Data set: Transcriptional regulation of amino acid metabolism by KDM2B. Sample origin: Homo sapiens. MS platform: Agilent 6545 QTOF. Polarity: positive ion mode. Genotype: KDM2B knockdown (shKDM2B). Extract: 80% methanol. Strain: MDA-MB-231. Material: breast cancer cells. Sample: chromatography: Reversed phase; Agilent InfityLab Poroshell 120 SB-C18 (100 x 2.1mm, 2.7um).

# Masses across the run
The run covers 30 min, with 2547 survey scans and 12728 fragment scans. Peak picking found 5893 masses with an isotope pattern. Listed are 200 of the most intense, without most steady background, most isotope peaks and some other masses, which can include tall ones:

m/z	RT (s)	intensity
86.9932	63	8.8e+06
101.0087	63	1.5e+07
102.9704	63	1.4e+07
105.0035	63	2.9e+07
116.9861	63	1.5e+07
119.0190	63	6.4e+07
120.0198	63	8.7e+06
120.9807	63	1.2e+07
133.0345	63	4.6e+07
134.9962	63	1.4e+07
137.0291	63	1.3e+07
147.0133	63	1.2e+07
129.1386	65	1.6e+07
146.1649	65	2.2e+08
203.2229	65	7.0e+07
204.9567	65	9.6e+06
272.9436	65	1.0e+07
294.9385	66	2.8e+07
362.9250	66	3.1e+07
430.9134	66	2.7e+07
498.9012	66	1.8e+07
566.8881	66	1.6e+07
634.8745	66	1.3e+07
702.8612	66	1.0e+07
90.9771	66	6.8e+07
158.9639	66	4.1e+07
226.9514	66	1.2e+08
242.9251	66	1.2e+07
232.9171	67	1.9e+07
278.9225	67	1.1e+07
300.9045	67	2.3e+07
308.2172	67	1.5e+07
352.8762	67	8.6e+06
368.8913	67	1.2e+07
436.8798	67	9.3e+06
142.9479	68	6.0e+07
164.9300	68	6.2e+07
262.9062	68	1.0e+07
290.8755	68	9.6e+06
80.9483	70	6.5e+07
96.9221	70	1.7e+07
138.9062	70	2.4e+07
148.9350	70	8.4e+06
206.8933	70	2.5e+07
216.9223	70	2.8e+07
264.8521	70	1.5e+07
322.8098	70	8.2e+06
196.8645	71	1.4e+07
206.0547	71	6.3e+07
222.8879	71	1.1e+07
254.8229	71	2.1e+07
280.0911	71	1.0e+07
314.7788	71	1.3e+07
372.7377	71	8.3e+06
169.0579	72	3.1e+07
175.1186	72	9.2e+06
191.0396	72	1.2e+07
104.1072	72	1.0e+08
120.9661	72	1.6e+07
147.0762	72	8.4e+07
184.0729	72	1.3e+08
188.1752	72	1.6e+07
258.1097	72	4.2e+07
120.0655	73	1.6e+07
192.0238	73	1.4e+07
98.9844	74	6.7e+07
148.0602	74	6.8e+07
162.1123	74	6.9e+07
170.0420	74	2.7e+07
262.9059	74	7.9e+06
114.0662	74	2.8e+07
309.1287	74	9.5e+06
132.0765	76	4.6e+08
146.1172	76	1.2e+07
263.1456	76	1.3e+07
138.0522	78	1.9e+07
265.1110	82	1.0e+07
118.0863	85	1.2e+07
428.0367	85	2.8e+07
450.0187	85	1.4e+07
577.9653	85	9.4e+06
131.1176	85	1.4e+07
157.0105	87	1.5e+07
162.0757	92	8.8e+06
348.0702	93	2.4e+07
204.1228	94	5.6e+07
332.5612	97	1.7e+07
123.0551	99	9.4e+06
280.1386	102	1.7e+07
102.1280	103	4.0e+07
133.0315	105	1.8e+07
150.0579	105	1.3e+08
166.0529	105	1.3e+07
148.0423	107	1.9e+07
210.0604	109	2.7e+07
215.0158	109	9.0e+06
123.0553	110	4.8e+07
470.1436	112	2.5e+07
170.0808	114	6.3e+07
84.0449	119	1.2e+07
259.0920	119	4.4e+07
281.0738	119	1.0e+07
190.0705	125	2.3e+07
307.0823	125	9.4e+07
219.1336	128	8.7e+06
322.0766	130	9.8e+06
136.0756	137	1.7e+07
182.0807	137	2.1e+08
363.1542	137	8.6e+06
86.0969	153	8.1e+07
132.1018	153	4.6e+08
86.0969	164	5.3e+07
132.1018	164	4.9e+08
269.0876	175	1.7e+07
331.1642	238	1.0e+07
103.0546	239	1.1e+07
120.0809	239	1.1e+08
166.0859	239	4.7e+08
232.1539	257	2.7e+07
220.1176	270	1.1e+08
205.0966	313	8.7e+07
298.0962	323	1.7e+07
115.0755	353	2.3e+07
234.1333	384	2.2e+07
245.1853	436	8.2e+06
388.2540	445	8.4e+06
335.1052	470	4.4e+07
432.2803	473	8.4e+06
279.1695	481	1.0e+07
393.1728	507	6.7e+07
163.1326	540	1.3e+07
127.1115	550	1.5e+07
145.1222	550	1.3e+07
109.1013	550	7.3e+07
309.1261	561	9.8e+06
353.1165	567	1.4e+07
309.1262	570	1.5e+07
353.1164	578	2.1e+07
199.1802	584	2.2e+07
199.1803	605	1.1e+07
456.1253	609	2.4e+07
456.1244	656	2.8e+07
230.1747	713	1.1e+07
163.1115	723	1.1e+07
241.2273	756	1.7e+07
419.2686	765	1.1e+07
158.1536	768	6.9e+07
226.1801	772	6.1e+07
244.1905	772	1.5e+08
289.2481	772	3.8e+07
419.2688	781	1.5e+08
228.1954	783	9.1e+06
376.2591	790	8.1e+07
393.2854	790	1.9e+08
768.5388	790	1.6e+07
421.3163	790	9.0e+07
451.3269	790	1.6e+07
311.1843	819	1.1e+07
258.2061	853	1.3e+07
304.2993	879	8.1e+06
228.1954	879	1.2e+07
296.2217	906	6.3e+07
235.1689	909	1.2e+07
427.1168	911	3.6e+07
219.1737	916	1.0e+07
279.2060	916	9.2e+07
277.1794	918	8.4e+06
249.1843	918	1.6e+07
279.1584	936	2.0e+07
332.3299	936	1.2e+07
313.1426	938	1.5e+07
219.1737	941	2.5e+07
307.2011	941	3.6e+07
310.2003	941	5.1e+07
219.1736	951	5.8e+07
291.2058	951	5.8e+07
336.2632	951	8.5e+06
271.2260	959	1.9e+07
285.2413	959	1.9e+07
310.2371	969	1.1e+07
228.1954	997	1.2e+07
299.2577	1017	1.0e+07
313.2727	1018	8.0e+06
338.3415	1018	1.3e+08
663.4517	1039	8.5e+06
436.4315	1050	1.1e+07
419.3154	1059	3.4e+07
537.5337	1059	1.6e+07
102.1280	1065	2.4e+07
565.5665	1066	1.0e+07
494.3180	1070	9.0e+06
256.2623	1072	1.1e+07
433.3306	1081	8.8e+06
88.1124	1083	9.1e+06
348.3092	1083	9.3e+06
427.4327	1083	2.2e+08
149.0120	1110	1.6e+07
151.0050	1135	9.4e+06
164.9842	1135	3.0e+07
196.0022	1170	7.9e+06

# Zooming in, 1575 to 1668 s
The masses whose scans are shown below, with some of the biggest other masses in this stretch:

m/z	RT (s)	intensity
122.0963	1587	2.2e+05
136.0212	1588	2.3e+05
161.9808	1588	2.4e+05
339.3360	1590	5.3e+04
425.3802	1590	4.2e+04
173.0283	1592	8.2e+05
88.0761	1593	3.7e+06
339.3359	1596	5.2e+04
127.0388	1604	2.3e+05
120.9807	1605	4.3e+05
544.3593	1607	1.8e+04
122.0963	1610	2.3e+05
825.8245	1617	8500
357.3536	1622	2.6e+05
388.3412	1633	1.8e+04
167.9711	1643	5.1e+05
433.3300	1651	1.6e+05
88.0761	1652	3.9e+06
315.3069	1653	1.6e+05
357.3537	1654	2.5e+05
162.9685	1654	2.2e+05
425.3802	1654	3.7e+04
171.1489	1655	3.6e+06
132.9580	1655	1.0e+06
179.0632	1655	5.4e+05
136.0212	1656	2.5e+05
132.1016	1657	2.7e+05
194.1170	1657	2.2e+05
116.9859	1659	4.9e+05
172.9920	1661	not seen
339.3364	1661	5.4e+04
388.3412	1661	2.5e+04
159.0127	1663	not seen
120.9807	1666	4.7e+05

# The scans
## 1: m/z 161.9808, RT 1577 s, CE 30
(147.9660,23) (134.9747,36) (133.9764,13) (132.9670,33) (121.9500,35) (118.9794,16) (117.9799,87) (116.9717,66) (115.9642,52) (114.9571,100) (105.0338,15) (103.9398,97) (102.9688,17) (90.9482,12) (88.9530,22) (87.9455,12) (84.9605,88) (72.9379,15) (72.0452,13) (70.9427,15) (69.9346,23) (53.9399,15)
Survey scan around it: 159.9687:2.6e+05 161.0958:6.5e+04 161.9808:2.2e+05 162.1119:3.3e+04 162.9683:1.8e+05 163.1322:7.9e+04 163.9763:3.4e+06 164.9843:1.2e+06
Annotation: Likely inorganic or metal-containing ion.

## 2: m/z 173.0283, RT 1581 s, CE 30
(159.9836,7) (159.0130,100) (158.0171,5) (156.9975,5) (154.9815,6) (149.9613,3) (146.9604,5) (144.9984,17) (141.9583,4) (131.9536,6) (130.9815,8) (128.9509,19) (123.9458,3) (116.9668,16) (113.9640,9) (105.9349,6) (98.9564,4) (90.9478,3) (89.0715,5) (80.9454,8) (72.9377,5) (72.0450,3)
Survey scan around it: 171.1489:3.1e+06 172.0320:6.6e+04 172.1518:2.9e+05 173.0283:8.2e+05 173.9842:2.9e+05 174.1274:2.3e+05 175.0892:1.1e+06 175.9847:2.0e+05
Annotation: Likely inorganic or metal-containing ion.

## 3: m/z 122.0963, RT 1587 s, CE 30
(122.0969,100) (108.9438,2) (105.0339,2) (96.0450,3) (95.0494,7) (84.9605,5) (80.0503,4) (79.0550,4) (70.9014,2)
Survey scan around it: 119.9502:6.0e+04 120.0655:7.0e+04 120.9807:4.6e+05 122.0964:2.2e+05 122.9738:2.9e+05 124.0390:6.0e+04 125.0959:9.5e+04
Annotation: Ion formula C8H12N+; adduct and structure open. A better scan would help confirm this.

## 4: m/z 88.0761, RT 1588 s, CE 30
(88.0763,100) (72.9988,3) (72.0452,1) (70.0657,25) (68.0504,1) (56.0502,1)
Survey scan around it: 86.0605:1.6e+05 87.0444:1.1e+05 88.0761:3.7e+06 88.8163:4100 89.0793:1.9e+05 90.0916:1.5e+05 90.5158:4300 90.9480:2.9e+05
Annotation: Ion formula C4H10NO+; adduct and structure open.
Assigned peaks: 88.0763: C4H10NO+ (precursor) | 70.0657: C4H8N+
Possible structures (probability): Diethanolamine, OCCNCCO as [M+H-H2O]+, p=0.28 | 1,2-dimethylaziridin-2-ol, CN1CC1(C)O as [M+H]+, p=0.05 | 2-(1-Aziridinyl)ethanol, OCCN1CC1 as [M+H]+, p=0.04 | none of these, p=0.63

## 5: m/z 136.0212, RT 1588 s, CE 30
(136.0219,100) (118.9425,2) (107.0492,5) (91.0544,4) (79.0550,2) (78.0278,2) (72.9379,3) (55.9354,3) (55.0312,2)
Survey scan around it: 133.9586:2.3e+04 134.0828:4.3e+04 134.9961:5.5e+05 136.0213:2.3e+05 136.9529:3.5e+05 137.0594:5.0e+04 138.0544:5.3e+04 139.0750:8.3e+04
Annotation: Ion formula C7H6NS+; adduct and structure open. A better scan would help confirm this.

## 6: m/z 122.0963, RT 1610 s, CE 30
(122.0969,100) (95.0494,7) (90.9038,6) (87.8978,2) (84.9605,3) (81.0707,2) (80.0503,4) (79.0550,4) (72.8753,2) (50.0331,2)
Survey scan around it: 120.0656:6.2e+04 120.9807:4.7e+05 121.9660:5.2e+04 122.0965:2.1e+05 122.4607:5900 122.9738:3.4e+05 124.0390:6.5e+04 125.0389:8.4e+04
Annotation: Ion formula probably C8H12N+.

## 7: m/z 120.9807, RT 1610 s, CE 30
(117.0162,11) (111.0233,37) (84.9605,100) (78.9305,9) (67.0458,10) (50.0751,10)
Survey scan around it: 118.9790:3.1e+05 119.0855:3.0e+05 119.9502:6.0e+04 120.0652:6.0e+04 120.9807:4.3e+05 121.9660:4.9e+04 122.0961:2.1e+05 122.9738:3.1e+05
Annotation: Reads as calcium adduct ion (CaC2H4NONa+). A better scan would help confirm this.

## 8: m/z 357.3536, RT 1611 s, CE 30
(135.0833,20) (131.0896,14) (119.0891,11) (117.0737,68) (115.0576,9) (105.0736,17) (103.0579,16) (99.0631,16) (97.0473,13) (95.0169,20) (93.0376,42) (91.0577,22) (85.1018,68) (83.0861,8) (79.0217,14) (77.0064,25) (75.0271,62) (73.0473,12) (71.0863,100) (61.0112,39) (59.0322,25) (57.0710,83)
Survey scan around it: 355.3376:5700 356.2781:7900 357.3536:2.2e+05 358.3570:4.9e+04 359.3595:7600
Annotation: Fragments with one fitting formula: 85.1018 C6H13+, 83.0861 C6H11+.

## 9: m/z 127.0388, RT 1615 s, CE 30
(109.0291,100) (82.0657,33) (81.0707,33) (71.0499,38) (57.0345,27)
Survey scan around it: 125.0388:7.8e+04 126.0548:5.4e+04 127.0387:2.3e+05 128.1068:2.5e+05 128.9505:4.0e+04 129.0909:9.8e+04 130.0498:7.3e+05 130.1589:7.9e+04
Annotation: Ion formula C6H7O3+; adduct and structure open.
Assigned peaks: 109.0291: C6H5O2+ | 71.0499: C4H7O+ | 57.0345: C3H5O+

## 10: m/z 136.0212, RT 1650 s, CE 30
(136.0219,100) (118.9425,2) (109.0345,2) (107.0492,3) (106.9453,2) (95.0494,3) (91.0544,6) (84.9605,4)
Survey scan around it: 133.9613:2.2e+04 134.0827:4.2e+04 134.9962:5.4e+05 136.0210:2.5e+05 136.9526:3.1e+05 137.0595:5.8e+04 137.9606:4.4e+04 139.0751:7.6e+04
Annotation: Ion formula probably C7H6NS+. A better scan would help confirm this.

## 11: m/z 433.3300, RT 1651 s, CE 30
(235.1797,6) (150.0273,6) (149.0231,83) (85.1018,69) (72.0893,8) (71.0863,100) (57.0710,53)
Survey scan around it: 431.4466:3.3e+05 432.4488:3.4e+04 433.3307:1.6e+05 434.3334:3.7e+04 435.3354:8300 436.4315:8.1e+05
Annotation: C27H45O4+; most likely C27H44O4 as [M+H]+. No structure assigned. Likely class: Benzene and substituted derivatives.
Assigned peaks: 149.0231: C8H5O3+ | 85.1018: C6H13+ | 71.0863: C5H11+ | 57.0710: C4H9+
Possible structures for C27H44O4 [M+H]+ (probability): CC(C)CCCCCCCOC(=O)c1ccccc1C(=O)OCCCCCCC(C)C, p=0.14 | 2-O-decyl 1-O-nonyl benzene-1,2-dicarboxylate, CCCCCCCCCCOC(=O)c1ccccc1C(=O)OCCCCCCCCC, p=0.09 | none of these, p=0.77

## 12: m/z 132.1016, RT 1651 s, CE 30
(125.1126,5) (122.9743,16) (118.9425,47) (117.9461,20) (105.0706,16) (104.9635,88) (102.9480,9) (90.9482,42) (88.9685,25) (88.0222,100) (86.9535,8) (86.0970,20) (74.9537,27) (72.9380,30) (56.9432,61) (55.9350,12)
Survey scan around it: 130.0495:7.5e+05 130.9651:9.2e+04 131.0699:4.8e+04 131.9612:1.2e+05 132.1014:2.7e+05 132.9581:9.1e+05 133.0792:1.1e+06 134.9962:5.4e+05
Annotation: Ion formula C6H14NO2+; adduct and structure open. Some main peaks are unassigned, so the spectrum may be mixed.

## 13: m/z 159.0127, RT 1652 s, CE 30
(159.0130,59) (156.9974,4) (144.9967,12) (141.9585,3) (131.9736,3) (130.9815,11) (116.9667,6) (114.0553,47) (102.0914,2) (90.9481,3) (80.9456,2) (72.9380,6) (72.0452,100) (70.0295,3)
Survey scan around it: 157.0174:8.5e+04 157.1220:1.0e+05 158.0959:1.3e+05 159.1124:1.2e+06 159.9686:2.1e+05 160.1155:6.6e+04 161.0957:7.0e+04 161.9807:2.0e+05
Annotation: Likely inorganic or metal-containing ion. A better scan would help confirm this.

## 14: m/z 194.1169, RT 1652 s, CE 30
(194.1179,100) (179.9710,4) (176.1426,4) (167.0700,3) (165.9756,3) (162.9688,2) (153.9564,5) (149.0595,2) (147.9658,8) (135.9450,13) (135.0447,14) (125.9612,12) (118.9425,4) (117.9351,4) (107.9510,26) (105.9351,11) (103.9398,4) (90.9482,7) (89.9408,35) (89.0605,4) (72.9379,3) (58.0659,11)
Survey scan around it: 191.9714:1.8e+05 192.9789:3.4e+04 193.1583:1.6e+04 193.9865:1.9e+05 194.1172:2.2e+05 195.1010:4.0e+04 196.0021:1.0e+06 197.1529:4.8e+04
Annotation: Ion formula probably C11H16NO2+.

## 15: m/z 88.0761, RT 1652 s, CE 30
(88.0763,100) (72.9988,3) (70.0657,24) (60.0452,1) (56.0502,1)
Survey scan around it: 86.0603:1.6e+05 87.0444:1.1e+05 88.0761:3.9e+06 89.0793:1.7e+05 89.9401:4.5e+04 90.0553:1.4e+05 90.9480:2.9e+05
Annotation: Ion formula C4H10NO+; adduct and structure open.
Assigned peaks: 88.0763: C4H10NO+ (precursor) | 70.0657: C4H8N+
Possible structures (probability): Diethanolamine, OCCNCCO as [M+H-H2O]+, p=0.28 | 1,2-dimethylaziridin-2-ol, CN1CC1(C)O as [M+H]+, p=0.05 | 2-(1-Aziridinyl)ethanol, OCCN1CC1 as [M+H]+, p=0.04 | none of these, p=0.63

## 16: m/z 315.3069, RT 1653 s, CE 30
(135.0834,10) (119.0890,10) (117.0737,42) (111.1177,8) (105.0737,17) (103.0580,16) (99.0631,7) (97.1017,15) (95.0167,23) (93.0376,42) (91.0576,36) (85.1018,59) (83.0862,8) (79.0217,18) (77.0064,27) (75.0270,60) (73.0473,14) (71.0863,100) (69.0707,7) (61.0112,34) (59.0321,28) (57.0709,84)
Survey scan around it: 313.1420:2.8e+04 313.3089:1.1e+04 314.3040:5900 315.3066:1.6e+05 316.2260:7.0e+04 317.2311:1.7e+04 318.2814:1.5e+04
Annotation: Fragments with one fitting formula: 111.1177 C8H15+, 97.1017 C7H13+, 85.1018 C6H13+, 83.0862 C6H11+, 71.0863 C5H11+.

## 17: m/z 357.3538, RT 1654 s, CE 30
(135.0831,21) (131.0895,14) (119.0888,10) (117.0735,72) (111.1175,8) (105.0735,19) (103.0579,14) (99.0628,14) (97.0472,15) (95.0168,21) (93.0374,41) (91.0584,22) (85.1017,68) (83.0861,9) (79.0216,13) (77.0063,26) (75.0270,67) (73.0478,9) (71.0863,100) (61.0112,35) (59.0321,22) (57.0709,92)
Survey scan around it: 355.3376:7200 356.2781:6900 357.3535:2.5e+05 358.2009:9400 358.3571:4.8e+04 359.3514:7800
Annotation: Fragments with one fitting formula: 111.1175 C8H15+, 85.1017 C6H13+, 83.0861 C6H11+, 71.0863 C5H11+.

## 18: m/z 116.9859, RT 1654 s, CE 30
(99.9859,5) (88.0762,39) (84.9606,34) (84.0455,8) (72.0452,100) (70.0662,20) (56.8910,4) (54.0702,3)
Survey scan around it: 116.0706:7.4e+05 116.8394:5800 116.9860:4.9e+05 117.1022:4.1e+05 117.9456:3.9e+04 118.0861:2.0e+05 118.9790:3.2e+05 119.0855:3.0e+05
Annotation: Precursor loses CH4O to 84.9606.

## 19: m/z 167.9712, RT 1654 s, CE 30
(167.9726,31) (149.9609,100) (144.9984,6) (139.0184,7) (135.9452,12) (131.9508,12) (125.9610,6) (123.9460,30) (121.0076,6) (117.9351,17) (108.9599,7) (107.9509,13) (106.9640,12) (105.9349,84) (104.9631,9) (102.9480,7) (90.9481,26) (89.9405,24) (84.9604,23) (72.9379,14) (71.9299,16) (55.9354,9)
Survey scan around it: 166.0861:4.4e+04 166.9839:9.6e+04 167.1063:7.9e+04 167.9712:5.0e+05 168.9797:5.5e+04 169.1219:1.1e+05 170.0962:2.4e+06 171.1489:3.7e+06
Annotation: Likely inorganic or metal-containing ion.

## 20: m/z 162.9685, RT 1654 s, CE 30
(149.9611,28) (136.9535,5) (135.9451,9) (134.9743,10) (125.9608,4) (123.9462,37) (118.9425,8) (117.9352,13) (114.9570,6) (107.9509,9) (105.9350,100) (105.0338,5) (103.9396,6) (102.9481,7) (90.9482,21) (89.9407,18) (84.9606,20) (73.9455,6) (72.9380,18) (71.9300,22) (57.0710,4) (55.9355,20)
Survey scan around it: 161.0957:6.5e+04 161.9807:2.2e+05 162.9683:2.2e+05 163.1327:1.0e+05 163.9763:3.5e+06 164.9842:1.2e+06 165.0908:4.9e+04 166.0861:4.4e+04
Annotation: Likely inorganic or metal-containing ion.

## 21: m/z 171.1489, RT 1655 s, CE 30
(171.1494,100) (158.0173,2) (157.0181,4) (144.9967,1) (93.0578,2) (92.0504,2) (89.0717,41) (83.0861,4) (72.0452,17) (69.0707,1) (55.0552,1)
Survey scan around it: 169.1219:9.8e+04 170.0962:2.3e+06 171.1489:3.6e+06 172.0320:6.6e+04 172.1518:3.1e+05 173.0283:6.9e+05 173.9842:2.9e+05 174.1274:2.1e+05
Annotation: [M+H]+ of C9H18N2O; best candidate, uncertain: 3-Cyclohexyl-1,1-dimethylurea, CN(C)C(=O)NC1CCCCC1.
Assigned peaks: 171.1494: C9H19N2O+ (precursor) | 92.0504: C6H6N+ | 89.0717: C3H9N2O+ | 83.0861: C6H11+ | 72.0452: C3H6NO+
Possible structures for C9H18N2O [M+H]+ (probability): 3-Cyclohexyl-1,1-dimethylurea, CN(C)C(=O)NC1CCCCC1, p=0.65 | none of these, p=0.35

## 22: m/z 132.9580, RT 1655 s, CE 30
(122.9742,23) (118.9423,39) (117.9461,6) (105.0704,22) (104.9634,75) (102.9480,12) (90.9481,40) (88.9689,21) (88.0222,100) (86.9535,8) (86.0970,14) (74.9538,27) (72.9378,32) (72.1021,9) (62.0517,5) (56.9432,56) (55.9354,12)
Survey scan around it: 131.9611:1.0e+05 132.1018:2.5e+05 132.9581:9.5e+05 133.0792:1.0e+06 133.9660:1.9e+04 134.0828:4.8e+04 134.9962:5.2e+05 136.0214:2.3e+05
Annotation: Likely inorganic or metal-containing ion. The spectrum may be mixed.

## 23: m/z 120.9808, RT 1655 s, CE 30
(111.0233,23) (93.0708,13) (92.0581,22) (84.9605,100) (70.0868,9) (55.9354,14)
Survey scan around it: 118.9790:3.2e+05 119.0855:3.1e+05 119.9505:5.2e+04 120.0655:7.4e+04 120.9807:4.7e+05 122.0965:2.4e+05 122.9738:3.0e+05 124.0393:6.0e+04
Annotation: Likely inorganic or metal-containing ion. A better scan would help confirm this.

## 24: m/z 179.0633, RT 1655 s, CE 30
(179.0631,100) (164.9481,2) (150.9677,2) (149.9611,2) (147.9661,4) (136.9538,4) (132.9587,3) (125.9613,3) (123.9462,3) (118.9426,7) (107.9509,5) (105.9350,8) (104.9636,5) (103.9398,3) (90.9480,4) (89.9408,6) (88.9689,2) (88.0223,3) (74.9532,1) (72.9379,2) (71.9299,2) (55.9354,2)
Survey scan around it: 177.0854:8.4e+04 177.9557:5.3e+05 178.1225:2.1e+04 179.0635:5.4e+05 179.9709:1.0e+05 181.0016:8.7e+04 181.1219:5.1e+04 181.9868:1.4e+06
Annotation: Likely inorganic or metal-containing ion.

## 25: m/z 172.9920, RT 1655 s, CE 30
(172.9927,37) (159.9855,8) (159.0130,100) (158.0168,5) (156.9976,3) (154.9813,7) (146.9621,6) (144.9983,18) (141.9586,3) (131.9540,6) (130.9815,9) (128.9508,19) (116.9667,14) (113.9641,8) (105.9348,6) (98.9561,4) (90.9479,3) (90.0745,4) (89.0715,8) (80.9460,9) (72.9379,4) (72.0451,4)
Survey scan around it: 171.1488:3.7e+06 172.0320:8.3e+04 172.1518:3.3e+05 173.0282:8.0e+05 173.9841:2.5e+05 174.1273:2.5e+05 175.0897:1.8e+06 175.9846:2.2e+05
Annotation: Likely inorganic or metal-containing ion.

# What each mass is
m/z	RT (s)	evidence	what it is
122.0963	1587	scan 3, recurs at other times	probably C8H12N+ (perhaps background, or a peak's tail)
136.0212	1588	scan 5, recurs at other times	probably C7H6NS+ (perhaps background, or a peak's tail)
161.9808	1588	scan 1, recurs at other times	probably an inorganic or metal-containing ion (perhaps background, or a peak's tail)
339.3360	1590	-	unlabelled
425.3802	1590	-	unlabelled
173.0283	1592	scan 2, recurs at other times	probably an inorganic or metal-containing ion (perhaps background, or a peak's tail)
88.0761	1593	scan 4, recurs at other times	C4H10NO+ (perhaps background, or a peak's tail)
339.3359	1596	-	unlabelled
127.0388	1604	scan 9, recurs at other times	C6H7O3+ (perhaps background, or a peak's tail)
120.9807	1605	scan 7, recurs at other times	probably a calcium adduct ion (perhaps background, or a peak's tail)
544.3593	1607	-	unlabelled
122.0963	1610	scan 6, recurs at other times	tentatively C8H12N+ (perhaps background, or a peak's tail)
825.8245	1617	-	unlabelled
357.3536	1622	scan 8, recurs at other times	unlabelled (perhaps background, or a peak's tail)
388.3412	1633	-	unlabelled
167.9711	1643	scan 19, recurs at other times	probably an inorganic or metal-containing ion (perhaps background, or a peak's tail)
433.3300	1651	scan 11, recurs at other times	probably C27H44O4 [M+H]+ (perhaps background, or a peak's tail)
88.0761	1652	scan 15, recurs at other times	C4H10NO+ (perhaps background, or a peak's tail)
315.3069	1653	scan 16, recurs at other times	unlabelled (perhaps background, or a peak's tail)
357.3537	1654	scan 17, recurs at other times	unlabelled (perhaps background, or a peak's tail)
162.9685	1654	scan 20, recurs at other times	probably an inorganic or metal-containing ion (perhaps background, or a peak's tail)
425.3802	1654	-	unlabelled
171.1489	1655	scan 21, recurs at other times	tentatively 3-Cyclohexyl-1,1-dimethylurea, C9H18N2O [M+H]+ (perhaps background, or a peak's tail)
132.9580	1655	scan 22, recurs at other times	probably an inorganic or metal-containing ion (perhaps background, or a peak's tail)
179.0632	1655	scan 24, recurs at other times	probably an inorganic or metal-containing ion (perhaps background, or a peak's tail)
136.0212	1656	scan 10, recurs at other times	tentatively C7H6NS+ (perhaps background, or a peak's tail)
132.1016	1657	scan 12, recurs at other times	probably C6H14NO2+ (the spectrum may be mixed) (perhaps background, or a peak's tail)
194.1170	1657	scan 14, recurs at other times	tentatively C11H16NO2+ (perhaps background, or a peak's tail)
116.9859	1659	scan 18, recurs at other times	unlabelled (perhaps background, or a peak's tail)
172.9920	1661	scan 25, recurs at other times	probably an inorganic or metal-containing ion (not in the survey scan, so doubtful) (perhaps background, or a peak's tail)
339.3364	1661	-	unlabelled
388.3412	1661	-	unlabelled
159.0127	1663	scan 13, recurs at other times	probably an inorganic or metal-containing ion (not in the survey scan, so doubtful) (perhaps background, or a peak's tail)
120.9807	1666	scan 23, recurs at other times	probably an inorganic or metal-containing ion (perhaps background, or a peak's tail)